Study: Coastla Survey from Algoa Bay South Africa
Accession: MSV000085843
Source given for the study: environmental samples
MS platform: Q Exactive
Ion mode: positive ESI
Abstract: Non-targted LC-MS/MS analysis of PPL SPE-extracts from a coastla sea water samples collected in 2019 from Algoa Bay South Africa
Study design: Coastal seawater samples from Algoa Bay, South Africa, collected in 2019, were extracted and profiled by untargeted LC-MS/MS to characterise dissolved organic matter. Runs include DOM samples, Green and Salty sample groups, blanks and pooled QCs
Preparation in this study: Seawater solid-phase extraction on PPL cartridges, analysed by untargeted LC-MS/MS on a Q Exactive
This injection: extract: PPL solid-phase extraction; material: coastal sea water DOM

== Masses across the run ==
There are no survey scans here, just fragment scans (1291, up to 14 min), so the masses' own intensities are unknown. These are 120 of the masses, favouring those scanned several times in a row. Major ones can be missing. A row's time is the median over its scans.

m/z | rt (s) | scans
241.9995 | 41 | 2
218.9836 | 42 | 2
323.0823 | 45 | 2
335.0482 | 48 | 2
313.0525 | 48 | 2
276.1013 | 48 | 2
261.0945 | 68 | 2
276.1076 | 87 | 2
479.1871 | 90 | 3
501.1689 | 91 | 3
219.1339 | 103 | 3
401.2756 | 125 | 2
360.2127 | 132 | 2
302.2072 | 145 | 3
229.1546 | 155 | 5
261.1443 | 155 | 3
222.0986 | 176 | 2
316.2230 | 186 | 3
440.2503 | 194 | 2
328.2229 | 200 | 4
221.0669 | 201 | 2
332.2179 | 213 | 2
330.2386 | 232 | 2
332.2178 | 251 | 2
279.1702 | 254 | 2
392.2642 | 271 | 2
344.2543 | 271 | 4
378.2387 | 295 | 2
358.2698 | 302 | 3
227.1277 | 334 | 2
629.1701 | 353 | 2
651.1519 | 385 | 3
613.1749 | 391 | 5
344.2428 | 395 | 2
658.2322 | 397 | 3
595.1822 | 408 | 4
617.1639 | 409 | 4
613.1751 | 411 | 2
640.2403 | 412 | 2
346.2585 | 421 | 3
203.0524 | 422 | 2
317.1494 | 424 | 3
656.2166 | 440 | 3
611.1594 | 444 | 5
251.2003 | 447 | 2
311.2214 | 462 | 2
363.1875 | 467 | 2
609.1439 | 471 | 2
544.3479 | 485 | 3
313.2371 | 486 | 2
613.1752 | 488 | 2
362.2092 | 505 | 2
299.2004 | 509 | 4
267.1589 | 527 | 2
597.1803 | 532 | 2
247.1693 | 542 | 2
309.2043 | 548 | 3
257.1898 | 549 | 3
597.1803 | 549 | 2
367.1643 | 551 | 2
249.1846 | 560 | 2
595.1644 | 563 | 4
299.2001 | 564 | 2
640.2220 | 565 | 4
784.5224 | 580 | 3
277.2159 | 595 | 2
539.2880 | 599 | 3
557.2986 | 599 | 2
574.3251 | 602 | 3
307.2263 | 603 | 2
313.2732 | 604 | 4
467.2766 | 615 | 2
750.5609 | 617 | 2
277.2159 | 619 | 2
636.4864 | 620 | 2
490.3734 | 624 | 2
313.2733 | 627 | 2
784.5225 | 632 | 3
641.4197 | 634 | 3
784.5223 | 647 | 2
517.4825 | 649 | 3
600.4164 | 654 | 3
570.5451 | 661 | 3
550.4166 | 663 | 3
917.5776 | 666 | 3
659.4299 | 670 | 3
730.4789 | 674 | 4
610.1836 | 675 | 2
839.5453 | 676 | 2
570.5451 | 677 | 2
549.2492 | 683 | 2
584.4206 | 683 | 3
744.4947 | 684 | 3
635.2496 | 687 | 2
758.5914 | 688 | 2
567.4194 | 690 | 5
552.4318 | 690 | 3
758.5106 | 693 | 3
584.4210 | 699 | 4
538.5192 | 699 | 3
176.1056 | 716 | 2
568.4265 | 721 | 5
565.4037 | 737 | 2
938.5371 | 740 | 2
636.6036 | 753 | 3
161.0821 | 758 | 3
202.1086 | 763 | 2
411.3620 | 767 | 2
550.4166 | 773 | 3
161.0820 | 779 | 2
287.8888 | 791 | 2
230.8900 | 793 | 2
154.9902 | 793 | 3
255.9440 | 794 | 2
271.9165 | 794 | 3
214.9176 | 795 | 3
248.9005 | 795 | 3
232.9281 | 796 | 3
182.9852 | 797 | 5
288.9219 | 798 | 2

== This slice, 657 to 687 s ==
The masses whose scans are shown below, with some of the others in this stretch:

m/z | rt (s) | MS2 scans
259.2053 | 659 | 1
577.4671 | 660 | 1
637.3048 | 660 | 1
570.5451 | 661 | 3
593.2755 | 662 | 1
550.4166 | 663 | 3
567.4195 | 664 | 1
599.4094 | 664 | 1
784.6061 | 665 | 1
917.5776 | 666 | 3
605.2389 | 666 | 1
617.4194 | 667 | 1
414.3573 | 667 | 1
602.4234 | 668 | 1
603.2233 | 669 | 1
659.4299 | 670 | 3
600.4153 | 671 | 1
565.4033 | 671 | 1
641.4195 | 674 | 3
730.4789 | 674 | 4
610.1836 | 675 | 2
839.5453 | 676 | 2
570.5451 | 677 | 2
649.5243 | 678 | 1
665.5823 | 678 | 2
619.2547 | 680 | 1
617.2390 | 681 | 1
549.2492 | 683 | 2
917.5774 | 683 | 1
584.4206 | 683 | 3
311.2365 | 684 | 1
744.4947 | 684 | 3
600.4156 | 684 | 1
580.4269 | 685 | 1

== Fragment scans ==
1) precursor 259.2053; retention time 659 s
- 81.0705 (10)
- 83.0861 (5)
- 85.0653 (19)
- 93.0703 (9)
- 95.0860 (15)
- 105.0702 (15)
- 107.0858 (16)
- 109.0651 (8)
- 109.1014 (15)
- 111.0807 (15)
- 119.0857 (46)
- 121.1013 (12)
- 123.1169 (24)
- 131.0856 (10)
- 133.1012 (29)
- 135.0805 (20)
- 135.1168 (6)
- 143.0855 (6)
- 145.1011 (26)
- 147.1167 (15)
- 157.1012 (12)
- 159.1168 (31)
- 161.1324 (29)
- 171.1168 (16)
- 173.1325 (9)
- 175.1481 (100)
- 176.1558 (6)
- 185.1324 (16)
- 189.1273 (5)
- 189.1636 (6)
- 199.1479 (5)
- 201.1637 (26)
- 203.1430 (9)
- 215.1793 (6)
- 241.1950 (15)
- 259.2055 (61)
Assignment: Composition C18H27O+; not identified further. Confidence 1.00. Likely class: Prenol lipids.
Assigned peaks:
m/z 259.2055 C18H27O+ (precursor)
m/z 241.1950 C18H25+ (H2O lost)
m/z 215.1793 C16H23+ (C2H4O lost)
m/z 203.1430 C14H19O+ (C4H8 lost)
m/z 201.1637 C15H21+ (C3H6O lost)
m/z 199.1479 C15H19+ (C3H8O lost)
m/z 189.1636 C14H21+ (C4H6O lost)
m/z 189.1273 C13H17O+ (C5H10 lost)
m/z 185.1324 C14H17+ (C4H10O lost)
m/z 175.1481 C13H19+ (C5H8O lost)
m/z 173.1325 C13H17+ (C5H10O lost)
m/z 171.1168 C13H15+ (C5H12O lost)
m/z 161.1324 C12H17+ (C6H10O lost)
m/z 159.1168 C12H15+ (C6H12O lost)
m/z 157.1012 C12H13+ (C6H14O lost)
m/z 147.1167 C11H15+ (C7H12O lost)
m/z 145.1011 C11H13+ (C7H14O lost)
m/z 143.0855 C11H11+ (C7H16O lost)
m/z 135.1168 C10H15+ (C8H12O lost)
m/z 135.0805 C9H11O+ (C9H16 lost)
m/z 133.1012 C10H13+ (C8H14O lost)
m/z 131.0856 C10H11+ (C8H16O lost)
m/z 123.1169 C9H15+ (C9H12O lost)
m/z 121.1013 C9H13+ (C9H14O lost)
m/z 119.0857 C9H11+ (C9H16O lost)
m/z 111.0807 C7H11O+ (C11H16 lost)
m/z 109.1014 C8H13+ (C10H14O lost)
m/z 109.0651 C7H9O+ (C11H18 lost)
m/z 107.0858 C8H11+ (C10H16O lost)
m/z 105.0702 C8H9+ (C10H18O lost)
m/z 95.0860 C7H11+ (C11H16O lost)
m/z 93.0703 C7H9+ (C11H18O lost)
m/z 85.0653 C5H9O+ (C13H18 lost)
m/z 83.0861 C6H11+ (C12H16O lost)
m/z 81.0705 C6H9+ (C12H18O lost)

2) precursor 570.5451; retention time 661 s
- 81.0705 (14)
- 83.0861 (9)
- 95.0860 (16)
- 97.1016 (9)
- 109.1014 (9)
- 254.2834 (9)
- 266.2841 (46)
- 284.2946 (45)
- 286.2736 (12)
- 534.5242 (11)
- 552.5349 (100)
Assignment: Likely formula C35H71NO4 ([M+H]+, ion C35H72NO4+). Confidence 0.98.
Assigned peaks:
m/z 552.5349 C35H70NO3+ (H2O lost)
m/z 534.5242 C35H68NO2+ (2 H2O lost)
m/z 286.2736 C17H36NO2+
m/z 284.2946 C18H38NO+
m/z 266.2841 C18H36N+
m/z 109.1014 C8H13+
m/z 97.1016 C7H13+
m/z 95.0860 C7H11+
m/z 83.0861 C6H11+
m/z 81.0705 C6H9+

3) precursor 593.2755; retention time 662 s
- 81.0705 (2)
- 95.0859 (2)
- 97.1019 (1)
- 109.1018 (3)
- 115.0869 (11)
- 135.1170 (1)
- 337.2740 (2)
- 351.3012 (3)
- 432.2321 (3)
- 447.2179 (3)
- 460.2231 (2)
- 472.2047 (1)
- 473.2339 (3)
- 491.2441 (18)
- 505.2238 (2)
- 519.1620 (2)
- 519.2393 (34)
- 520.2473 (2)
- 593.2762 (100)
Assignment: Likely formula C35H36N4O5 ([M+H]+, ion C35H37N4O5+). Confidence 0.94. Likely class: Tetrapyrroles and derivatives.
Assigned peaks:
m/z 593.2762 C35H37N4O5+ (precursor)
m/z 519.2393 C32H31N4O3+ (C3H6O2 lost)
m/z 505.2238 C31H29N4O3+ (C4H8O2 lost)
m/z 491.2441 C31H31N4O2+ (C4H6O3 lost)
m/z 460.2231 C27H30N3O4+ (C8H7NO lost)
m/z 432.2321 C31H30NO+ (C4H7N3O4 lost)
m/z 135.1170 C10H15+
m/z 115.0869 C5H11N2O+
m/z 109.1018 C8H13+
m/z 97.1019 C7H13+
m/z 95.0859 C7H11+
m/z 81.0705 C6H9+

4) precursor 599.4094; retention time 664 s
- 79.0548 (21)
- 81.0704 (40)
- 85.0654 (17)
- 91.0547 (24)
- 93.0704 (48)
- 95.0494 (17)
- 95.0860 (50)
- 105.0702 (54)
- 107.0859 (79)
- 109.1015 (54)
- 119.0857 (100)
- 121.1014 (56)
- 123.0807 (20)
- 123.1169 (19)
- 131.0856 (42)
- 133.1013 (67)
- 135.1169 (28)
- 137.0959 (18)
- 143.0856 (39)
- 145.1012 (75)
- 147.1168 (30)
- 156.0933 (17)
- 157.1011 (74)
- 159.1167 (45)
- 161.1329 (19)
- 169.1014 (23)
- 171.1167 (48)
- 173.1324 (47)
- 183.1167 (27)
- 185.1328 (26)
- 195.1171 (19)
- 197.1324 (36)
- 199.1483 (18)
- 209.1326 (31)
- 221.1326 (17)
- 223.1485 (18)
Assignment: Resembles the [M+H]+ spectrum of Nostoxanthin (CC(C=CC=C(C)C=CC1=C(C)CC(O)C(O)C1(C)C)=CC=CC=C(C)C=CC=C(C)C=CC1=C(C)CC(O)C(O)C1(C)C, m/z 601.4251); the precursor differs by -H2. So [M+H]+ of C40H54O4. Likely change: two fewer hydrogens (one more ring or double bond). Treat the relationship as a lead only.
Assigned peaks:
m/z 223.1485 C17H19+
m/z 221.1326 C17H17+
m/z 209.1326 C16H17+
m/z 199.1483 C15H19+
m/z 197.1324 C15H17+
m/z 195.1171 C15H15+
m/z 185.1328 C14H17+
m/z 183.1167 C14H15+
m/z 173.1324 C13H17+
m/z 171.1167 C13H15+
m/z 169.1014 C13H13+
m/z 161.1329 C12H17+
m/z 159.1167 C12H15+
m/z 157.1011 C12H13+
m/z 156.0933 C12H12+•
m/z 147.1168 C11H15+
m/z 145.1012 C11H13+
m/z 143.0856 C11H11+
m/z 135.1169 C10H15+
m/z 133.1013 C10H13+
m/z 131.0856 C10H11+
m/z 123.1169 C9H15+
m/z 121.1014 C9H13+
m/z 119.0857 C9H11+
m/z 109.1015 C8H13+
m/z 107.0859 C8H11+
m/z 105.0702 C8H9+
m/z 95.0860 C7H11+
m/z 93.0704 C7H9+
m/z 91.0547 C7H7+

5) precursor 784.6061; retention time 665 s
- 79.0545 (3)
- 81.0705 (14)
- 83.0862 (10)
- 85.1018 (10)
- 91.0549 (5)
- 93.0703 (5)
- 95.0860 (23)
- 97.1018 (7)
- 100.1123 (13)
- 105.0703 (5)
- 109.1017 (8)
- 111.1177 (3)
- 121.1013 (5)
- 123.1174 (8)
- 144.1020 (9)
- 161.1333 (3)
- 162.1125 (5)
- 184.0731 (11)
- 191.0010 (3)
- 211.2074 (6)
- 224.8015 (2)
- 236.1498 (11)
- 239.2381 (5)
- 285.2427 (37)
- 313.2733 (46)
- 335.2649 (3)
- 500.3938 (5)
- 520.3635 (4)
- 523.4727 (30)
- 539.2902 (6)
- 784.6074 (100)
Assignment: Fragments are those of a DGTS or DGTA betaine lipid. Mass fits DGTS 38:6, C48H81NO7, as [M+H]+.
Assigned peaks:
m/z 784.6074 C48H82NO7+ (precursor)
m/z 523.4727 C33H63O4+
m/z 520.3635 C30H50NO6+
m/z 500.3938 C28H54NO6+
m/z 313.2733 C19H37O3+
m/z 285.2427 C17H33O3+
m/z 239.2381 C16H31O+
m/z 236.1498 C10H22NO5+
m/z 162.1125 C7H16NO3+
m/z 161.1333 C12H17+
m/z 144.1020 C7H14NO2+
m/z 123.1174 C9H15+
m/z 121.1013 C9H13+
m/z 111.1177 C8H15+
m/z 109.1017 C8H13+
m/z 105.0703 C8H9+
m/z 100.1123 C6H14N+
m/z 97.1018 C7H13+
m/z 95.0860 C7H11+
m/z 93.0703 C7H9+
m/z 91.0549 C7H7+
m/z 85.1018 C6H13+
m/z 83.0862 C6H11+
m/z 81.0705 C6H9+
m/z 79.0545 C6H7+

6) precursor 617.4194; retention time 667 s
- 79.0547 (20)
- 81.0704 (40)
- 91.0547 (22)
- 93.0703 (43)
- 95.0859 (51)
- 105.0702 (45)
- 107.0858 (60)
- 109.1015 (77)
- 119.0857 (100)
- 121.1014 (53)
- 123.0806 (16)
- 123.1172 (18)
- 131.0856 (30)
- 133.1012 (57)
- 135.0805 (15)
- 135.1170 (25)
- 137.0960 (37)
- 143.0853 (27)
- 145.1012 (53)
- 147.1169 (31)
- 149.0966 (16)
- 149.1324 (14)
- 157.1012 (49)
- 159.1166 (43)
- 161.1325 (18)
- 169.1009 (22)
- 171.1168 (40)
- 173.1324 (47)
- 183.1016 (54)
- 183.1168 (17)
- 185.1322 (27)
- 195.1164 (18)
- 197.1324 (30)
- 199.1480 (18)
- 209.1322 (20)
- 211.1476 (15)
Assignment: Composition C40H57O5+; not identified further. Confidence 0.95. Likely class: Prenol lipids.
Assigned peaks:
m/z 211.1476 C16H19+
m/z 209.1322 C16H17+
m/z 199.1480 C15H19+
m/z 197.1324 C15H17+
m/z 195.1164 C15H15+
m/z 185.1322 C14H17+
m/z 183.1168 C14H15+
m/z 183.1016 C10H15O3+
m/z 173.1324 C13H17+
m/z 171.1168 C13H15+
m/z 169.1009 C13H13+
m/z 161.1325 C12H17+
m/z 159.1166 C12H15+
m/z 157.1012 C12H13+
m/z 149.1324 C11H17+
m/z 149.0966 C10H13O+
m/z 147.1169 C11H15+
m/z 145.1012 C11H13+
m/z 143.0853 C11H11+
m/z 137.0960 C9H13O+
m/z 135.1170 C10H15+
m/z 135.0805 C9H11O+
m/z 133.1012 C10H13+
m/z 131.0856 C10H11+
m/z 123.1172 C9H15+
m/z 123.0806 C8H11O+
m/z 121.1014 C9H13+
m/z 119.0857 C9H11+
m/z 109.1015 C8H13+
m/z 107.0858 C8H11+
m/z 105.0702 C8H9+
m/z 95.0859 C7H11+
m/z 93.0703 C7H9+
m/z 91.0547 C7H7+
m/z 81.0704 C6H9+
m/z 79.0547 C6H7+

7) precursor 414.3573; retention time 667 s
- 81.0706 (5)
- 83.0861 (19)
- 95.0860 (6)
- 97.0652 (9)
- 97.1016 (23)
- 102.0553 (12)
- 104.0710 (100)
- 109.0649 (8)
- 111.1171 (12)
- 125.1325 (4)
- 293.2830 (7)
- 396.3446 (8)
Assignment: Composition C24H48NO4+; not identified further. Confidence 1.00. Likely class: Carboxylic acids and derivatives.
Assigned peaks:
m/z 125.1325 C9H17+
m/z 111.1171 C8H15+
m/z 109.0649 C7H9O+
m/z 104.0710 C4H10NO2+
m/z 102.0553 C4H8NO2+
m/z 97.1016 C7H13+
m/z 97.0652 C6H9O+
m/z 95.0860 C7H11+
m/z 83.0861 C6H11+
m/z 81.0706 C6H9+

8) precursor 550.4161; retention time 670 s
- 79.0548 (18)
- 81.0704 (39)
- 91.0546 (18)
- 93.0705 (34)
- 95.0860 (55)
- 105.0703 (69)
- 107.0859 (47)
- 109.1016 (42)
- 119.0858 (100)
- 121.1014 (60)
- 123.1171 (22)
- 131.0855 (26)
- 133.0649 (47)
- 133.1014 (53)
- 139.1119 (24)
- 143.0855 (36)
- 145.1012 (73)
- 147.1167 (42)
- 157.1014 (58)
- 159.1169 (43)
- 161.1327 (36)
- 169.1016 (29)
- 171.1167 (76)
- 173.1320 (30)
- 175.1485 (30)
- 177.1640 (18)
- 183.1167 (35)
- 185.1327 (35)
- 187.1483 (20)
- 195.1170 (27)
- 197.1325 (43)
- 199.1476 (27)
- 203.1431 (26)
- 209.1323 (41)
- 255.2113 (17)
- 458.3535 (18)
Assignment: Small ions: 171.1167 C13H15+, 169.1016 C13H13+, 161.1327 C12H17+, 159.1169 C12H15+, 157.1014 C12H13+, 147.1167 C11H15+, 145.1012 C11H13+, 143.0855 C11H11+, 139.1119 C9H15O+, 133.1014 C10H13+, 131.0855 C10H11+, 123.1171 C9H15+, 121.1014 C9H13+, 119.0858 C9H11+, 109.1016 C8H13+, 107.0859 C8H11+, 105.0703 C8H9+, 95.0860 C7H11+, 93.0705 C7H9+, 91.0546 C7H7+, 81.0704 C6H9+, 79.0548 C6H7+. Commonly read as 91.0546 (benzyl or tropylium), though other structures fit.

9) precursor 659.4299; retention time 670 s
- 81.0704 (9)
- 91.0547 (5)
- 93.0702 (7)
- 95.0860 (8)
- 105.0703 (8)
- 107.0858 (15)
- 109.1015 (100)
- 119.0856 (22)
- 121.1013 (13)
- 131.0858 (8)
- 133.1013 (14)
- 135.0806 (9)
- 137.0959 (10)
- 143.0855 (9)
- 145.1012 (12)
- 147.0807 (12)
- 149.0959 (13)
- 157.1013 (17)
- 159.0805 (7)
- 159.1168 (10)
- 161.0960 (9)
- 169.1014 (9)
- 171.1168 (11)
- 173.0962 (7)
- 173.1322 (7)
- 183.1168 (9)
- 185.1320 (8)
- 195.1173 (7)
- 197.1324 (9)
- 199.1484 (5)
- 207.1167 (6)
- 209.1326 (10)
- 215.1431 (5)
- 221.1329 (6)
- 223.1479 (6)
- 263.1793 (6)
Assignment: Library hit: Fucoxanthin; C42H58O6; [M+H]+; CC(=O)OC1CC(C)(C)C(=C=CC(C)=CC=CC(C)=CC=CC=C(C)C=CC=C(C)C(=O)CC23OC2(C)CC(O)CC3(C)C)C(C)(O)C1.
Assigned peaks:
m/z 223.1479 C17H19+
m/z 221.1329 C17H17+
m/z 215.1431 C15H19O+
m/z 209.1326 C16H17+
m/z 207.1167 C16H15+
m/z 199.1484 C15H19+
m/z 197.1324 C15H17+
m/z 195.1173 C15H15+
m/z 185.1320 C14H17+
m/z 183.1168 C14H15+
m/z 173.1322 C13H17+
m/z 173.0962 C12H13O+
m/z 171.1168 C13H15+
m/z 169.1014 C13H13+
m/z 161.0960 C11H13O+
m/z 159.1168 C12H15+
m/z 159.0805 C11H11O+
m/z 157.1013 C12H13+
m/z 149.0959 C10H13O+
m/z 147.0807 C10H11O+
m/z 145.1012 C11H13+
m/z 143.0855 C11H11+
m/z 137.0959 C9H13O+
m/z 135.0806 C9H11O+
m/z 133.1013 C10H13+
m/z 131.0858 C10H11+
m/z 121.1013 C9H13+
m/z 119.0856 C9H11+
m/z 109.1015 C8H13+
m/z 107.0858 C8H11+
m/z 105.0703 C8H9+
m/z 95.0860 C7H11+
m/z 93.0702 C7H9+
m/z 91.0547 C7H7+
m/z 81.0704 C6H9+

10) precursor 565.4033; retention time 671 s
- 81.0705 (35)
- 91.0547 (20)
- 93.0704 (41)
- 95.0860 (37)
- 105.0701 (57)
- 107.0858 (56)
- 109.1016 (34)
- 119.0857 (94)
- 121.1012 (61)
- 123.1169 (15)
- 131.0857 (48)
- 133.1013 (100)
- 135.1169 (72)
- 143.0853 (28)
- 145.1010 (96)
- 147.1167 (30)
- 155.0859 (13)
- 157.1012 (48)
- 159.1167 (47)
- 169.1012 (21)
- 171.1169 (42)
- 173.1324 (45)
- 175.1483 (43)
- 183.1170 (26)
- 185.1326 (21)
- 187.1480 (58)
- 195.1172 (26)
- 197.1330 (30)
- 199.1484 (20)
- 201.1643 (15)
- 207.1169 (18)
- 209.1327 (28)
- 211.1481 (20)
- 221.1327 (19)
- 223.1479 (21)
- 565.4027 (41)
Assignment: Tentatively CC(C#CC1=C(C)CC(O)CC1(C)C)=CC=CC(C)=CC=CC=C(C)C=CC=C(C)C#CC1C(C)=CC(O)CC1(C)C or a related isomer (C40H52O2, [M+H]+). Confidence 0.50. Likely class: Prenol lipids.
Structure candidates, most likely first:
violaxanthin, CC(C=CC=C(C)C=CC12OC1(C)CC(O)CC2(C)C)=CC=CC=C(C)C=CC=C(C)C=CC12OC1(C)CC(O)CC2(C)C as [M+H-2H2O]+ (0.05)
CC(C#CC1=C(C)CC(O)CC1(C)C)=CC=CC(C)=CC=CC=C(C)C=CC=C(C)C#CC1C(C)=CC(O)CC1(C)C as [M+H]+ (0.05)
none of these (0.90)
Assigned peaks:
m/z 565.4027 C40H53O2+ (precursor)
m/z 223.1479 C17H19+
m/z 221.1327 C17H17+
m/z 211.1481 C16H19+
m/z 209.1327 C16H17+
m/z 207.1169 C16H15+
m/z 201.1643 C15H21+
m/z 199.1484 C15H19+
m/z 197.1330 C15H17+
m/z 195.1172 C15H15+
m/z 187.1480 C14H19+
m/z 185.1326 C14H17+
m/z 183.1170 C14H15+
m/z 175.1483 C13H19+
m/z 173.1324 C13H17+
m/z 171.1169 C13H15+
m/z 169.1012 C13H13+
m/z 159.1167 C12H15+
m/z 157.1012 C12H13+
m/z 155.0859 C12H11+
m/z 147.1167 C11H15+
m/z 145.1010 C11H13+
m/z 143.0853 C11H11+
m/z 135.1169 C10H15+
m/z 133.1013 C10H13+
m/z 131.0857 C10H11+
m/z 123.1169 C9H15+
m/z 121.1012 C9H13+
m/z 119.0857 C9H11+
m/z 109.1016 C8H13+
m/z 107.0858 C8H11+
m/z 105.0701 C8H9+
m/z 95.0860 C7H11+
m/z 93.0704 C7H9+
m/z 91.0547 C7H7+
m/z 81.0705 C6H9+

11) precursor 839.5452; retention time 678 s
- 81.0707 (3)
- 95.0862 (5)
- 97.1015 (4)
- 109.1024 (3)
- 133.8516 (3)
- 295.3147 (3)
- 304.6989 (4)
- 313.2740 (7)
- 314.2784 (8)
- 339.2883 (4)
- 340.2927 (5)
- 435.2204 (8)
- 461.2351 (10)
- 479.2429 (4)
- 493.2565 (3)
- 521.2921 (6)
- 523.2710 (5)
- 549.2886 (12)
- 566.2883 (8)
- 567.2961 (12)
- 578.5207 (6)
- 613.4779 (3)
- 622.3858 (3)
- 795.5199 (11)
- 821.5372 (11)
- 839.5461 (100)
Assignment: Losses from the precursor: H2O to 821.5372. Small ions: 97.1015 C7H13+, 95.0862 C7H11+.

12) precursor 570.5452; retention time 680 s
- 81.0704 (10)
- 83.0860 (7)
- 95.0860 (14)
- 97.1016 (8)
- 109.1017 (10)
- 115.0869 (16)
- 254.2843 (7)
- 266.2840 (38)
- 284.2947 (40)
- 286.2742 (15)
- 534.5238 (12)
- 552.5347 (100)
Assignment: Likely formula C35H71NO4 ([M+H]+, ion C35H72NO4+). Confidence 0.97.
Assigned peaks:
m/z 552.5347 C35H70NO3+ (H2O lost)
m/z 534.5238 C35H68NO2+ (2 H2O lost)
m/z 286.2742 C17H36NO2+
m/z 284.2947 C18H38NO+
m/z 266.2840 C18H36N+
m/z 254.2843 C17H36N+
m/z 109.1017 C8H13+
m/z 97.1016 C7H13+
m/z 95.0860 C7H11+
m/z 83.0860 C6H11+
m/z 81.0704 C6H9+

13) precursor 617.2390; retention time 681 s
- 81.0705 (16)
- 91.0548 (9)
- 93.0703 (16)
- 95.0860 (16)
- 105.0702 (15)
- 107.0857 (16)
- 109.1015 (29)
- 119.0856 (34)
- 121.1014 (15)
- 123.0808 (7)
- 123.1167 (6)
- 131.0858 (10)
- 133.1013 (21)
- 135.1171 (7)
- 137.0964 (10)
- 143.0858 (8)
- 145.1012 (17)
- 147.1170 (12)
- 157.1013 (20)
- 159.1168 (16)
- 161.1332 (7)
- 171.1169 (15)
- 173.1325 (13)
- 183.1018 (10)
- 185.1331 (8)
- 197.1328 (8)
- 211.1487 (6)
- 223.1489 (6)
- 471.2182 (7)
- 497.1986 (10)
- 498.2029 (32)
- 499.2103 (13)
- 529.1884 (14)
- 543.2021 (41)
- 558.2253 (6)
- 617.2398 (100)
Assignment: Formula candidates: C36H33N4O6+ 0.11. Small ions: 173.1325 C13H17+, 171.1169 C13H15+, 161.1332 C12H17+, 159.1168 C12H15+, 157.1013 C12H13+, 147.1170 C11H15+, 145.1012 C11H13+, 143.0858 C11H11+, 137.0964 C9H13O+, 135.1171 C10H15+, 133.1013 C10H13+, 131.0858 C10H11+, 123.1167 C9H15+, 123.0808 C8H11O+, 121.1014 C9H13+, 119.0856 C9H11+, 109.1015 C8H13+, 107.0857 C8H11+, 105.0702 C8H9+, 95.0860 C7H11+, 93.0703 C7H9+, 91.0548 C7H7+, 81.0705 C6H9+. Commonly read as 91.0548 (benzyl or tropylium), though other structures fit.

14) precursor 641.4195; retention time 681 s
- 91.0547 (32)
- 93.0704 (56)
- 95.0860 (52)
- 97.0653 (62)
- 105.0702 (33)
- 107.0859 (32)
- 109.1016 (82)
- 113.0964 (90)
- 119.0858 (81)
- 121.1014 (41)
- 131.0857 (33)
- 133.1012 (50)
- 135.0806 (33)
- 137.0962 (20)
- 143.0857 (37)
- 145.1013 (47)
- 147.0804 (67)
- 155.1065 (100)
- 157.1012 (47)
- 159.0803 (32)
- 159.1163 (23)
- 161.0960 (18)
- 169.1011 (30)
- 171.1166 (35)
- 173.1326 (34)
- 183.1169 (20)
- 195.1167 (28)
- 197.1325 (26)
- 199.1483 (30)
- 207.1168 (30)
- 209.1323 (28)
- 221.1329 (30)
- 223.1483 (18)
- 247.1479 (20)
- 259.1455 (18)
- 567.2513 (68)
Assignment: Comes out with scan 9, and together they fit one molecule, C42H58O6, as [M+H]+ there and [M+H-H2O]+ here. So this ion is probably C42H57O5+.
Assigned peaks:
m/z 247.1479 C19H19+
m/z 223.1483 C17H19+
m/z 221.1329 C17H17+
m/z 209.1323 C16H17+
m/z 207.1168 C16H15+
m/z 199.1483 C15H19+
m/z 197.1325 C15H17+
m/z 195.1167 C15H15+
m/z 183.1169 C14H15+
m/z 173.1326 C13H17+
m/z 171.1166 C13H15+
m/z 169.1011 C13H13+
m/z 161.0960 C11H13O+
m/z 159.1163 C12H15+
m/z 159.0803 C11H11O+
m/z 157.1012 C12H13+
m/z 155.1065 C9H15O2+
m/z 147.0804 C10H11O+
m/z 145.1013 C11H13+
m/z 143.0857 C11H11+
m/z 137.0962 C9H13O+
m/z 135.0806 C9H11O+
m/z 133.1012 C10H13+
m/z 131.0857 C10H11+
m/z 121.1014 C9H13+
m/z 119.0858 C9H11+
m/z 113.0964 C7H13O+
m/z 109.1016 C8H13+
m/z 107.0859 C8H11+
m/z 105.0702 C8H9+
m/z 97.0653 C6H9O+
m/z 95.0860 C7H11+
m/z 93.0704 C7H9+
m/z 91.0547 C7H7+

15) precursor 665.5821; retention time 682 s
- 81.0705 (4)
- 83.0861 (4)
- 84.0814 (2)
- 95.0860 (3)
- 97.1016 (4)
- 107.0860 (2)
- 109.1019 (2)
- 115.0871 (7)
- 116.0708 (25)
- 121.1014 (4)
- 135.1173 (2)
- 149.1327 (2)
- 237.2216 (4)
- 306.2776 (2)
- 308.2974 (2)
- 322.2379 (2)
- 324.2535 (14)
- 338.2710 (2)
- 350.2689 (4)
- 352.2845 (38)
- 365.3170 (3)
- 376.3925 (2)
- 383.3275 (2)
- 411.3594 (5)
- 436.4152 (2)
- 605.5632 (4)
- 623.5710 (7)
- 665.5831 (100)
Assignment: Ion formula probably C40H77N2O5+. Confidence 0.58.
Structure candidates for C40H76N2O5 [M+H]+, most likely first:
CCCCCCC=CCCCCCCCC(=O)OC(CCCCCCCCCC)CCCCCCCC(=O)NC(CCCN)C(=O)O (0.15)
CCCCCCCCCCCCCC(CC(=O)NC(CCCN)C(=O)O)OC(=O)CCCCCCCCCC1CC1CCCCCC (0.08)
CCCCCCCCCC=CCCCCCCCC(=O)OC(CCCCCCCC)CCCCCCC(=O)NC(CCCN)C(=O)O (0.06)
none of these (0.71)
Assigned peaks:
m/z 665.5831 C40H77N2O5+ (precursor)
m/z 623.5710 C38H75N2O4+ (C2H2O lost)
m/z 605.5632 C38H73N2O3+ (C2H4O2 lost)
m/z 436.4152 C28H54NO2+
m/z 411.3594 C24H47N2O3+
m/z 383.3275 C22H43N2O3+
m/z 365.3170 C22H41N2O2+
m/z 352.2845 C21H38NO3+
m/z 350.2689 C21H36NO3+
m/z 324.2535 C19H34NO3+
m/z 322.2379 C19H32NO3+
m/z 237.2216 C16H29O+
m/z 149.1327 C11H17+
m/z 135.1173 C10H15+
m/z 121.1014 C9H13+
m/z 116.0708 C5H10NO2+
m/z 115.0871 C5H11N2O+
m/z 109.1019 C8H13+
m/z 107.0860 C8H11+
m/z 97.1016 C7H13+
m/z 95.0860 C7H11+
m/z 84.0814 C5H10N+
m/z 83.0861 C6H11+
m/z 81.0705 C6H9+

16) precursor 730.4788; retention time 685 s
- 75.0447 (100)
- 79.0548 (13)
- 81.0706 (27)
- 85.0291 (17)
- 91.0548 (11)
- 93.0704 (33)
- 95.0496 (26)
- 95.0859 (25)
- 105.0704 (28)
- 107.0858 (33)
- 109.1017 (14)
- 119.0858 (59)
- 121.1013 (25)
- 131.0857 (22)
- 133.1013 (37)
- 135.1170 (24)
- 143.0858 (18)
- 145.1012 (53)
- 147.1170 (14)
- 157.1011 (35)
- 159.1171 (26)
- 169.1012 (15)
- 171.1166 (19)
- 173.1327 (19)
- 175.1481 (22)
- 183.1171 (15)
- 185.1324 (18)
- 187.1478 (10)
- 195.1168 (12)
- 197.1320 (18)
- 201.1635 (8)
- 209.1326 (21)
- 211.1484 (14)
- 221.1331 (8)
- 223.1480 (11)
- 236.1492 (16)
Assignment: Formula candidates: C44H64N3O6+ 0.16. Small ions: 173.1327 C13H17+, 171.1166 C13H15+, 169.1012 C13H13+, 159.1171 C12H15+, 157.1011 C12H13+, 147.1170 C11H15+, 145.1012 C11H13+, 143.0858 C11H11+, 135.1170 C10H15+, 133.1013 C10H13+, 131.0857 C10H11+, 121.1013 C9H13+, 119.0858 C9H11+, 109.1017 C8H13+, 107.0858 C8H11+, 105.0704 C8H9+, 95.0859 C7H11+, 95.0496 C6H7O+, 93.0704 C7H9+, 91.0548 C7H7+, 79.0548 C6H7+, 75.0447 C3H7O2+.

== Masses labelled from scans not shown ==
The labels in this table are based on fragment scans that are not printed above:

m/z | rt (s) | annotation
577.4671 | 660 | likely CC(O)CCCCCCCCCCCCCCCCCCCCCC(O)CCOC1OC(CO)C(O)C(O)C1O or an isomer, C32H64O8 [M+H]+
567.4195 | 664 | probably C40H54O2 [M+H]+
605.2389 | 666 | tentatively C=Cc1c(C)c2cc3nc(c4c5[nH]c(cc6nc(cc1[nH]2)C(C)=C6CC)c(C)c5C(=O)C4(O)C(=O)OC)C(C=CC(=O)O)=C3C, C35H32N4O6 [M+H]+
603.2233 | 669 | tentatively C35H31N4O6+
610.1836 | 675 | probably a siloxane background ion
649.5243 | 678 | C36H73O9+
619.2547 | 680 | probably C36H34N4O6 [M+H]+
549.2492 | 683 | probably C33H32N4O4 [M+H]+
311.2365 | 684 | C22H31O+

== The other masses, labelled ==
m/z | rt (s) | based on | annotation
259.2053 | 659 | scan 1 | C18H27O+
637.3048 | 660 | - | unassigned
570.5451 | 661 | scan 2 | probably C35H71NO4 [M+H]+
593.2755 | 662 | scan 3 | probably C35H36N4O5 [M+H]+
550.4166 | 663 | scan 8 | unassigned
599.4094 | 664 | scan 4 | probably C40H54O4 [M+H]+
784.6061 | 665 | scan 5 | DGTS 38:6, C48H81NO7 [M+H]+
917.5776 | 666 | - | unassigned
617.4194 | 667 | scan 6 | C40H57O5+
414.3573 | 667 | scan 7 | C24H48NO4+
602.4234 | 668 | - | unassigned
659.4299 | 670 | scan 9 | putatively Fucoxanthin, C42H58O6 [M+H]+
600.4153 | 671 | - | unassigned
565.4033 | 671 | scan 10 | tentatively CC(C#CC1=C(C)CC(O)CC1(C)C)=CC=CC(C)=CC=CC=C(C)C=CC=C(C)C#CC1C(C)=CC(O)CC1(C)C or an isomer, C40H52O2 [M+H]+
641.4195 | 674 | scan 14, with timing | probably [M+H-H2O]+ of the molecule that gives 659.4299 (putatively Fucoxanthin)
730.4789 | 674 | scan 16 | unassigned
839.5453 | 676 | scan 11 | unassigned
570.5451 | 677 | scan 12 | probably C35H71NO4 [M+H]+
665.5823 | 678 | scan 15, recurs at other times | tentatively C40H77N2O5+ (perhaps background, or a peak's tail)
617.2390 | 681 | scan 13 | unassigned
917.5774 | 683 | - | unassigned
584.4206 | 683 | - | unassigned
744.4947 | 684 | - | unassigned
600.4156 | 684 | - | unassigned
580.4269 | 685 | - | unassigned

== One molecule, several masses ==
- At 670 s, 2 masses probably come from one molecule, putatively Fucoxanthin (C42H58O6): 659.4299 [M+H]+ and 641.4195 [M+H-H2O]+.